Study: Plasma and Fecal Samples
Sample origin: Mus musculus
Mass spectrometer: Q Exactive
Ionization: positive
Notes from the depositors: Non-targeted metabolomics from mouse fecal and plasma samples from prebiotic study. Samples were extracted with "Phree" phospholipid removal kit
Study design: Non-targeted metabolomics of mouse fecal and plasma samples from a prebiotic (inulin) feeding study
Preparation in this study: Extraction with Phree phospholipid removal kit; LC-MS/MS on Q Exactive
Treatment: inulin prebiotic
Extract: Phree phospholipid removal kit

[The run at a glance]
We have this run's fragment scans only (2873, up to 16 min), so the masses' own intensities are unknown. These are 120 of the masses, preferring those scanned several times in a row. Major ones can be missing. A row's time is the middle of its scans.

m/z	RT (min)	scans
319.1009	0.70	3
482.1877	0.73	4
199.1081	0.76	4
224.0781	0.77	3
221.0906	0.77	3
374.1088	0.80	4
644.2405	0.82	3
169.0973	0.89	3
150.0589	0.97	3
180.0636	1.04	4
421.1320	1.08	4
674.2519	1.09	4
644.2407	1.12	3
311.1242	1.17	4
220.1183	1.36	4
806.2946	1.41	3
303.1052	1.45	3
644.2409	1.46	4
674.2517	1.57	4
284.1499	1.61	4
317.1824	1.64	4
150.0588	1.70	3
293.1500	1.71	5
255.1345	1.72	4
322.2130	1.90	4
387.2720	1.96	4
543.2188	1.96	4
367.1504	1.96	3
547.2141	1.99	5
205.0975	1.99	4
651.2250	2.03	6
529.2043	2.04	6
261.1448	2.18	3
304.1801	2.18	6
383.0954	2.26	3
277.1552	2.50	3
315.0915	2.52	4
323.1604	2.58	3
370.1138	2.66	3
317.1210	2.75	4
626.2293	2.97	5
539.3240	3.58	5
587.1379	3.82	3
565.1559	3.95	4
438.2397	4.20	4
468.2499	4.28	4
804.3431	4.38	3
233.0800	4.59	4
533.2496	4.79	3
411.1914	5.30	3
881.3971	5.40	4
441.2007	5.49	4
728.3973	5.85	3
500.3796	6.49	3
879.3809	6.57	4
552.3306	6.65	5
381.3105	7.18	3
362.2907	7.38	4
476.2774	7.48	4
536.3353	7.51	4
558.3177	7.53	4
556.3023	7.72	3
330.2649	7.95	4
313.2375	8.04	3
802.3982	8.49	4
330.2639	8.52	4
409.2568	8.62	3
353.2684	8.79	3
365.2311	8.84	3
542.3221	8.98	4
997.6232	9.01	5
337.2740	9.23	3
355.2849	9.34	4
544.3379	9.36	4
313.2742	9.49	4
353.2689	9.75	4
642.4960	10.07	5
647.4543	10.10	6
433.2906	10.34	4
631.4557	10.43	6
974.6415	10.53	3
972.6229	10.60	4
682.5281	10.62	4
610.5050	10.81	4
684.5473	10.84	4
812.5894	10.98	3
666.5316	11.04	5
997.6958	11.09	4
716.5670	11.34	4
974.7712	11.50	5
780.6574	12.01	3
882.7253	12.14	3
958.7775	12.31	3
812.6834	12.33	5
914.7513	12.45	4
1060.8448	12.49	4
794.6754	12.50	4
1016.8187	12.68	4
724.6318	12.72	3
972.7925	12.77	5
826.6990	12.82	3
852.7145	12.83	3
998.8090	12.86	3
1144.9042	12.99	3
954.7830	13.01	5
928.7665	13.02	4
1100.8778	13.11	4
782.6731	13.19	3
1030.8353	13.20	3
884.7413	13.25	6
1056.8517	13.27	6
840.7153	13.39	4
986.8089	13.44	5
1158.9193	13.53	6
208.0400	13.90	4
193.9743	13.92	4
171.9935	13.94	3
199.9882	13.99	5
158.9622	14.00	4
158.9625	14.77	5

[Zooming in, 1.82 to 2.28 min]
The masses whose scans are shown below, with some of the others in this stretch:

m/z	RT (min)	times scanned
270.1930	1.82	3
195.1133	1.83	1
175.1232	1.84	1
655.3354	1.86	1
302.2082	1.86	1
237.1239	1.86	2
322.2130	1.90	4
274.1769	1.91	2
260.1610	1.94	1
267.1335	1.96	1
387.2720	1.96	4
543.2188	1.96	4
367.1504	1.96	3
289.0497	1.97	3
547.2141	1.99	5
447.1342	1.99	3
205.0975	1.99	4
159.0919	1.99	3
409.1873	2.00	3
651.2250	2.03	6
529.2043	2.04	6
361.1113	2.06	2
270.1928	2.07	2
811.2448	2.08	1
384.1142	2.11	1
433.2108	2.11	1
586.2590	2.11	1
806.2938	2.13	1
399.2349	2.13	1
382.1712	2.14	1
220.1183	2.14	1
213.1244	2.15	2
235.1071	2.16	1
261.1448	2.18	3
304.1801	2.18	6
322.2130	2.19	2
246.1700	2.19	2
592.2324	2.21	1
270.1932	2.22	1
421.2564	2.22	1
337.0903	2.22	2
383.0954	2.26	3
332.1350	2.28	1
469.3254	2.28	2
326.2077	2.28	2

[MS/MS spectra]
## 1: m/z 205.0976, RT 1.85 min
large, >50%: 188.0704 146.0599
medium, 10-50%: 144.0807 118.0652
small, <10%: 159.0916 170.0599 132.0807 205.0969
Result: Tryptophan, C11H12N2O2, [M+H]+, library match (level 2). SMILES NC(Cc1c[nH]c2ccccc12)C(=O)O Ambiguous: O=C(O)CNCc1c[nH]c2ccccc12 fits too.
Annotated peaks:
118.0652 C8H8N+ (C3H5NO2 lost)
132.0807 C9H10N+ (C2H3NO2 lost)
144.0807 C10H10N+ (CH3NO2 lost)
146.0599 C9H8NO+ (C2H5NO lost)
159.0916 C10H11N2+ (CH2O2 lost)
170.0599 C11H8NO+ (H2O + NH3 lost)
188.0704 C11H10NO2+ (NH3 lost)
205.0969 C11H13N2O2+ (precursor)

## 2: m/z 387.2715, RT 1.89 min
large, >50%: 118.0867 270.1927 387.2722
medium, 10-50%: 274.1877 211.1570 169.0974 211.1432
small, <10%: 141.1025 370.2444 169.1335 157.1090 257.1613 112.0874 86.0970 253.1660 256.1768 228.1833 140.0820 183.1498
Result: Likely formula C17H34N6O4 ([M+H]+, ion C17H35N6O4+). (p = 0.96).
Annotated peaks:
86.0970 C5H12N+
112.0874 C5H10N3+
118.0867 C5H12NO2+
141.1025 C7H13N2O+
157.1090 C6H13N4O+
169.0974 C8H13N2O2+
169.1335 C9H17N2O+
211.1432 C9H17N5O+•
253.1660 C12H21N4O2+
256.1768 C11H22N5O2+
257.1613 C11H21N4O3+
270.1927 C12H24N5O2+
274.1877 C11H24N5O3+
370.2444 C17H32N5O4+ (NH3 lost)
387.2722 C17H35N6O4+ (precursor)

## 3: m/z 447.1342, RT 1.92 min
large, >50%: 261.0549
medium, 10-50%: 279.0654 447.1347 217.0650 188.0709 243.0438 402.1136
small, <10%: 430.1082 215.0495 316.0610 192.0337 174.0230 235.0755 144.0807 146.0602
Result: Neutral losses: CH3NO to 402.1136. Tentative formulas, best first: C20H23N4O6S+, score 0.84. The first would be C20H22N4O6S as [M+H]+. Under C20H23N4O6S+: assigned ions: 430.1082 C20H20N3O6S+, 402.1136 C19H20N3O5S+, 192.0337 C6H10NO4S+, 188.0709 C11H10NO2+, 174.0230 C6H8NO3S+.

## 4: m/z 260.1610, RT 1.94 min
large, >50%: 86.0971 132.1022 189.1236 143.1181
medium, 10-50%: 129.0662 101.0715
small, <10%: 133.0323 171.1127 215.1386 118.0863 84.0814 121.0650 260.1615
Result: Likely formula C11H21N3O4 ([M+H]+, ion C11H22N3O4+). (p = 1.00).
Annotated peaks:
84.0814 C5H10N+
86.0971 C5H12N+
101.0715 C4H9N2O+
118.0863 C5H12NO2+
129.0662 C5H9N2O2+
132.1022 C6H14NO2+
143.1181 C7H15N2O+
171.1127 C8H15N2O2+ (C3H7NO2 lost)
189.1236 C8H17N2O3+ (C3H5NO lost)
215.1386 C10H19N2O3+ (CH3NO lost)
260.1615 C11H22N3O4+ (precursor)
Possible structures for C11H21N3O4 [M+H]+ (probability):
Ala-Gly-Leu, CC(C)CC(NC(=O)CNC(=O)C(C)N)C(=O)O: 45%
Ala-Gly-Ile, CCC(C)C(NC(=O)CNC(=O)C(C)N)C(=O)O: 7%
other: 48%

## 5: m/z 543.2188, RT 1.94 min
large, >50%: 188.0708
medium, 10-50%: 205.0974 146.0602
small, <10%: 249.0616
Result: Tentative formulas, best first: C24H35N2O12+, score 0.44.

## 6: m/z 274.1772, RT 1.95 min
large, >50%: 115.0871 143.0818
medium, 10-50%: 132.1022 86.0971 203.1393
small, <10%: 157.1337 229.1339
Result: Likely formula C12H23N3O4 ([M+H]+, ion C12H24N3O4+). (p = 1.00).
Annotated peaks:
86.0971 C5H12N+
115.0871 C5H11N2O+
132.1022 C6H14NO2+
143.0818 C6H11N2O2+
157.1337 C8H17N2O+
203.1393 C9H19N2O3+ (C3H5NO lost)
Possible structures for C12H23N3O4 [M+H]+ (probability):
Ala-Ala-Leu, CC(C)CC(NC(=O)C(C)NC(=O)C(C)N)C(=O)O: 19%
Ala-Ala-Ile, CCC(C)C(NC(=O)C(C)NC(=O)C(C)N)C(=O)O: 14%
other: 67%

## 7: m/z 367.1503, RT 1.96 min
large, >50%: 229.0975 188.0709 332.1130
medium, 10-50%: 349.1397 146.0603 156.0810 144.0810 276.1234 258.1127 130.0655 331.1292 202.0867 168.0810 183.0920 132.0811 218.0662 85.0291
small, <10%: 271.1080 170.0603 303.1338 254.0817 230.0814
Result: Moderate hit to 1-beta-D-Glucopyranosyl-L-tryptophan, C1(O)C(CO)OC(n2cc(CC(N)C(=O)O)c3ccccc32)C(O)C1O; C17H22N2O7 as [M+H]+. The formula is firmer than the structure. Class: Nucleoside and nucleotide analogues.
Annotated peaks:
85.0291 C4H5O2+
130.0655 C9H8N+
132.0811 C9H10N+
144.0810 C10H10N+
146.0603 C9H8NO+
156.0810 C11H10N+
168.0810 C12H10N+
170.0603 C11H8NO+
183.0920 C12H11N2+
188.0709 C11H10NO2+
202.0867 C12H12NO2+
218.0662 C8H12NO6+
229.0975 C13H13N2O2+
230.0814 C13H12NO3+
258.1127 C15H16NO3+
276.1234 C15H18NO4+ (C2H5NO3 lost)
303.1338 C16H19N2O4+ (CH2O2 + H2O lost)
332.1130 C17H18NO6+ (H2O + NH3 lost)

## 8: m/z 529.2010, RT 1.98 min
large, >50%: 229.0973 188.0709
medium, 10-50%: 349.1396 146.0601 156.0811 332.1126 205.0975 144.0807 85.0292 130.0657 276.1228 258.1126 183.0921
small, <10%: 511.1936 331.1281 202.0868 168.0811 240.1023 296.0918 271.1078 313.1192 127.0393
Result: Likely formula C23H32N2O12 ([M+H]+, ion C23H33N2O12+). (p = 0.96).
Annotated peaks:
85.0292 C4H5O2+
127.0393 C6H7O3+
130.0657 C9H8N+
144.0807 C10H10N+
146.0601 C9H8NO+
156.0811 C11H10N+
168.0811 C12H10N+
183.0921 C12H11N2+
188.0709 C11H10NO2+
202.0868 C12H12NO2+
205.0975 C11H13N2O2+
229.0973 C13H13N2O2+
240.1023 C15H14NO2+
258.1126 C15H16NO3+
271.1078 C15H15N2O3+
276.1228 C15H18NO4+
331.1281 C17H19N2O5+
332.1126 C17H18NO6+
349.1396 C17H21N2O6+
511.1936 C23H31N2O11+ (H2O lost)

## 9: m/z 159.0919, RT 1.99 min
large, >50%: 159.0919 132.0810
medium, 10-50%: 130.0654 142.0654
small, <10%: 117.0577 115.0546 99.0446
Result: Likely formula C10H10N2 ([M+H]+, ion C10H11N2+). (p = 0.81).
Annotated peaks:
115.0546 C9H7+ (CH4N2 lost)
130.0654 C9H8N+ (CH3N lost)
132.0810 C9H10N+ (HCN lost)
142.0654 C10H8N+ (NH3 lost)
159.0919 C10H11N2+ (precursor)
Possible structures for C10H10N2 [M+H]+ (probability):
1,2,3,4-tetrahydropyrrolo[2,3-b]indole, c1ccc2c3c([nH]c2c1)NCC3: 15%
other: 85%

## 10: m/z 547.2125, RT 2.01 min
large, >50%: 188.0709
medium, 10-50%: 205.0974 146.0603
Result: Tentative formulas, best first: C23H35N2O13+, score 0.28.

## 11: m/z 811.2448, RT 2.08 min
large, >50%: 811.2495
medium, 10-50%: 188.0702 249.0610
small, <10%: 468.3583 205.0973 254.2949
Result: Best ion formula, uncertain: C31H48NaO23+. This ion alone may not settle the call.

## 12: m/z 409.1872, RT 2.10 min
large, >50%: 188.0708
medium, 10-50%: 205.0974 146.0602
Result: This mass peaks at the same time as that of scan 1, and the two masses fit one molecule, C11H12N2O2, as [M+H]+ there and [2M+H]+ here. The ion is then C22H25N4O4+.
Annotated peaks:
146.0602 C9H8NO+
188.0708 C11H10NO2+
205.0974 C11H13N2O2+

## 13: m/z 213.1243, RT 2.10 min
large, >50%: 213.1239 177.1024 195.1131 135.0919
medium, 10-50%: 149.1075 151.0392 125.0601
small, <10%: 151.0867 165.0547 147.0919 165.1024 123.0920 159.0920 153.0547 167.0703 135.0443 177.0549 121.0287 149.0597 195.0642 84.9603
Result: Likely formula C10H16N2O3 ([M+H]+, ion C10H17N2O3+). (p = 0.99).
Annotated peaks:
121.0287 C7H5O2+
123.0920 C7H11N2+ (C3H6O3 lost)
125.0601 C7H9O2+ (C3H8N2O lost)
135.0443 C8H7O2+
135.0919 C8H11N2+ (C2H6O3 lost)
147.0919 C9H11N2+
149.0597 C9H9O2+
149.1075 C9H13N2+ (CH2O2 + H2O lost)
151.0867 C8H11N2O+ (C2H6O2 lost)
153.0547 C8H9O3+ (C2H8N2 lost)
159.0920 C10H11N2+ (3 H2O lost)
165.1024 C9H13N2O+ (CH4O2 lost)
167.0703 C9H11O3+ (CH6N2 lost)
177.1024 C10H13N2O+ (2 H2O lost)
195.1131 C10H15N2O2+ (H2O lost)
213.1239 C10H17N2O3+ (precursor)

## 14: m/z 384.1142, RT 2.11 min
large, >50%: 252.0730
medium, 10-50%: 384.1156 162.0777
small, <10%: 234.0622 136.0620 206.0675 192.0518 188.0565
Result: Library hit: S-N6-succinyladenosine; C14H17N5O8; [M+H]+; O=C(O)CC(Nc1ncnc2c1ncn2C1OC(CO)C(O)C1O)C(=O)O. Belongs to Nucleosides, nucleotides, and analogues / Purine nucleosides.
Annotated peaks:
136.0620 C5H6N5+ protonated adenine
162.0777 C7H8N5+
192.0518 C7H6N5O2+
252.0730 C9H10N5O4+ (*n1cnc2c(NC(CC(=O)O)C(=O)O)ncnc21)
384.1156 C14H18N5O8+ (precursor)

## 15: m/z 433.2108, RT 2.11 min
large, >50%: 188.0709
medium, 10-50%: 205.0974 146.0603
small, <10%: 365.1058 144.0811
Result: Likely formula C21H28N4O6 ([M+H]+, ion C21H29N4O6+). (p = 0.97).
Annotated peaks:
146.0603 C9H8NO+
188.0709 C11H10NO2+
205.0974 C11H13N2O2+

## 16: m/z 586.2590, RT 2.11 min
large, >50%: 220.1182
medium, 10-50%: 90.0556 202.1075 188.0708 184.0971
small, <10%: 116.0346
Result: Fragments with one fitting formula: 90.0556 C3H8NO2+.

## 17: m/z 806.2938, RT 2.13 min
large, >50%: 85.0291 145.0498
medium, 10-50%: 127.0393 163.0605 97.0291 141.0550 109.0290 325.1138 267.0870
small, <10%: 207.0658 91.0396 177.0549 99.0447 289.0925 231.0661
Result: Likely formula C31H48O23 ([M+NH4]+, ion C31H52NO23+). (p = 0.99).
Annotated peaks:
85.0291 C4H5O2+
91.0396 C3H7O3+
97.0291 C5H5O2+
99.0447 C5H7O2+
109.0290 C6H5O2+
127.0393 C6H7O3+
141.0550 C7H9O3+
145.0498 C6H9O4+
163.0605 C6H11O5+
177.0549 C10H9O3+
207.0658 C11H11O4+
267.0870 C13H15O6+
325.1138 C12H21O10+
Possible structures for C31H48O23 [M+NH4]+ (probability):
COc1cc(OC2OC(COC3OC(COC4OC(COC5OC(CO)C(O)C(O)C5O)C(O)C(O)C4O)C(O)C(O)C3O)C(O)C(O)C2O)ccc1O: 11%
other: 89%

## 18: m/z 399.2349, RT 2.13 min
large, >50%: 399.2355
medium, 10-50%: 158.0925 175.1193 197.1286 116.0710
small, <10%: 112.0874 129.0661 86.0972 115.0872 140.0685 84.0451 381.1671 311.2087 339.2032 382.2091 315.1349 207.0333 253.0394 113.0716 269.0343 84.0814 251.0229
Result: Likely formula C17H30N6O5 ([M+H]+, ion C17H31N6O5+). (p = 0.96). Class: Polypeptides.
Annotated peaks:
84.0451 C4H6NO+
84.0814 C5H10N+
86.0972 C5H12N+
112.0874 C5H10N3+
113.0716 C5H9N2O+
115.0872 C5H11N2O+
116.0710 C5H10NO2+
129.0661 C5H9N2O2+
158.0925 C6H12N3O2+
175.1193 C6H15N4O2+
197.1286 C10H17N2O2+
311.2087 C15H27N4O3+ (C2H4N2O2 lost)
339.2032 C16H27N4O4+ (CH4N2O lost)
382.2091 C17H28N5O5+ (NH3 lost)
399.2355 C17H31N6O5+ (precursor)
Possible structures for C17H30N6O5 [M+H]+ (probability):
CC(C)CC(NC(=O)C1CCC(=O)N1)C(=O)NC(CCCN=C(N)N)C(=O)O: 45%
Pyroglutamylisoleucylarginine, CCC(C)C(NC(=O)C1CCC(=O)N1)C(=O)NC(CCCN=C(N)N)C(=O)O: 12%
other: 43%

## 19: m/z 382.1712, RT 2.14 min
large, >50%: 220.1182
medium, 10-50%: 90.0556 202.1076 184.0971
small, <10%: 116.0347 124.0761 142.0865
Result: The ion is C15H28NO10+. (p = 1.00). Class: Fatty Acyls.
Annotated peaks:
90.0556 C3H8NO2+
116.0347 C4H6NO3+
124.0761 C7H10NO+
184.0971 C9H14NO3+
202.1076 C9H16NO4+
220.1182 C9H18NO5+

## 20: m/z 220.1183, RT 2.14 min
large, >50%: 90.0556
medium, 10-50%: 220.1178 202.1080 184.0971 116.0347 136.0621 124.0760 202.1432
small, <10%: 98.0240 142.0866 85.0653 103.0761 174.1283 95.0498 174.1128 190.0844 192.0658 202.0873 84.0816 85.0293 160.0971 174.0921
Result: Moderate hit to pantothenic acid, CC(C)(CO)C(O)C(=O)NCCC(=O)O; C9H17NO5 as [M+H]+. The formula is firmer than the structure.
Annotated peaks:
85.0653 C5H9O+
90.0556 C3H8NO2+
95.0498 C6H7O+
98.0240 C4H4NO2+
103.0761 C5H11O2+
116.0347 C4H6NO3+
124.0760 C7H10NO+
142.0866 C7H12NO2+ (C2H6O3 lost)
160.0971 C7H14NO3+ (C2H4O2 lost)
174.1128 C8H16NO3+ (CH2O2 lost)
184.0971 C9H14NO3+ (2 H2O lost)
202.1080 C9H16NO4+ (H2O lost)
220.1178 C9H18NO5+ (precursor)

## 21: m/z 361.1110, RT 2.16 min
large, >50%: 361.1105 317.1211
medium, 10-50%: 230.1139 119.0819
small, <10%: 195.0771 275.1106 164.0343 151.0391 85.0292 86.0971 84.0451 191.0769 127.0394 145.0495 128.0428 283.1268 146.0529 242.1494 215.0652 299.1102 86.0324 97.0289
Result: Best ion formula, uncertain: C13H22NaO10+. (p = 0.53).
Annotated peaks:
85.0292 C4H5O2+
97.0289 C5H5O2+
127.0394 C6H7O3+
145.0495 C6H9O4+
151.0391 C8H7O3+
275.1106 C10H20NaO7+ (C3H2O3 lost)
299.1102 C12H20NaO7+ (CH2O3 lost)
317.1211 C12H22NaO8+ (CO2 lost)
361.1105 C13H22NaO10+ (precursor)

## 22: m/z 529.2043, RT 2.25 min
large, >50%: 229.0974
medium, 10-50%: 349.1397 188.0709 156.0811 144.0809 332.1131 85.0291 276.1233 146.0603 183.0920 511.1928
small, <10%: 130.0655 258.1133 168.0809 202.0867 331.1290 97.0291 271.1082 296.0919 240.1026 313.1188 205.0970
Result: Likely formula C23H32N2O12 ([M+H]+, ion C23H33N2O12+). (p = 0.98).
Annotated peaks:
85.0291 C4H5O2+
97.0291 C5H5O2+
130.0655 C9H8N+
144.0809 C10H10N+
146.0603 C9H8NO+
156.0811 C11H10N+
168.0809 C12H10N+
183.0920 C12H11N2+
188.0709 C11H10NO2+
202.0867 C12H12NO2+
229.0974 C13H13N2O2+
240.1026 C15H14NO2+
258.1133 C15H16NO3+
271.1082 C15H15N2O3+
276.1233 C15H18NO4+
331.1290 C17H19N2O5+
332.1131 C17H18NO6+
349.1397 C17H21N2O6+
511.1928 C23H31N2O11+ (H2O lost)

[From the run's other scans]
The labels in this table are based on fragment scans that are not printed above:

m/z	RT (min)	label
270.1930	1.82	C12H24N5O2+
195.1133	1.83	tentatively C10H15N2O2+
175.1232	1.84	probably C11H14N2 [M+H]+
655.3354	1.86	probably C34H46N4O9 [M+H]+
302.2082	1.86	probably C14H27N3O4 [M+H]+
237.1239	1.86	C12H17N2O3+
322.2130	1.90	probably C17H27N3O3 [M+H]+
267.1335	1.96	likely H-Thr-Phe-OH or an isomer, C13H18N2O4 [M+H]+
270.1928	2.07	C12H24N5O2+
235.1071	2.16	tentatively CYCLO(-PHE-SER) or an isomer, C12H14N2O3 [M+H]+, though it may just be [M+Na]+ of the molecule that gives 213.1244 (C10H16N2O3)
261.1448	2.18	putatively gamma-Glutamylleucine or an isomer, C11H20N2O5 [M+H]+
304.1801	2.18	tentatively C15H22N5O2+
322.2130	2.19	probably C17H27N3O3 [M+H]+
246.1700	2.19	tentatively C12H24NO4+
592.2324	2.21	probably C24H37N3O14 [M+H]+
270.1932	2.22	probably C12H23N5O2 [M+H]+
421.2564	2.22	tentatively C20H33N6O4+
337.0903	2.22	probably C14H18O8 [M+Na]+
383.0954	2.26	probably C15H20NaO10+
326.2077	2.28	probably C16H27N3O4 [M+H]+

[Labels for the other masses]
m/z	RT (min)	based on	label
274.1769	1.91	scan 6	probably C12H23N3O4 [M+H]+
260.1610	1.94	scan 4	probably C11H21N3O4 [M+H]+
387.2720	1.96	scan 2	probably C17H34N6O4 [M+H]+
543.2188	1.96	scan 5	not assigned
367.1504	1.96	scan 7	tentatively 1-beta-D-Glucopyranosyl-L-tryptophan or an isomer, C17H22N2O7 [M+H]+
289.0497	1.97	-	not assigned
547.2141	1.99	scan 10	not assigned
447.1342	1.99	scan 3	not assigned
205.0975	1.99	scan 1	putatively Tryptophan or an isomer, C11H12N2O2 [M+H]+
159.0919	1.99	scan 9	probably C10H10N2 [M+H]+
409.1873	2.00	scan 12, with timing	probably [2M+H]+ of the molecule that gives 205.0975 (putatively Tryptophan or an isomer)
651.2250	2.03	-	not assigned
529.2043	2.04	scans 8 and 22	probably C23H32N2O12 [M+H]+
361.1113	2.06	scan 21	tentatively C13H22NaO10+
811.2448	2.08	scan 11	tentatively C31H48NaO23+
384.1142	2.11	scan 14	putatively S-N6-succinyladenosine, C14H17N5O8 [M+H]+
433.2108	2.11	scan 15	probably C21H28N4O6 [M+H]+
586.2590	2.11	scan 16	not assigned
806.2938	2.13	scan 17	probably C31H48O23 [M+NH4]+
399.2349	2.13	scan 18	probably C17H30N6O5 [M+H]+
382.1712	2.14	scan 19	C15H28NO10+
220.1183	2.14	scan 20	tentatively pantothenic acid or an isomer, C9H17NO5 [M+H]+
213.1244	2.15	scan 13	probably C10H16N2O3 [M+H]+
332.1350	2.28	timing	probably [M+NH4]+ of the molecule that gives 337.0903 (C14H18O8)
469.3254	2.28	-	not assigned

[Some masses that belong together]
- At 1.99 min, 2 masses probably come from one molecule, putatively Tryptophan or an isomer (C11H12N2O2): 205.0975 [M+H]+ and 409.1873 [2M+H]+.
- At 2.22 min, 2 masses probably come from one molecule, C14H18O8: 337.0903 [M+Na]+ and 332.1350 [M+NH4]+.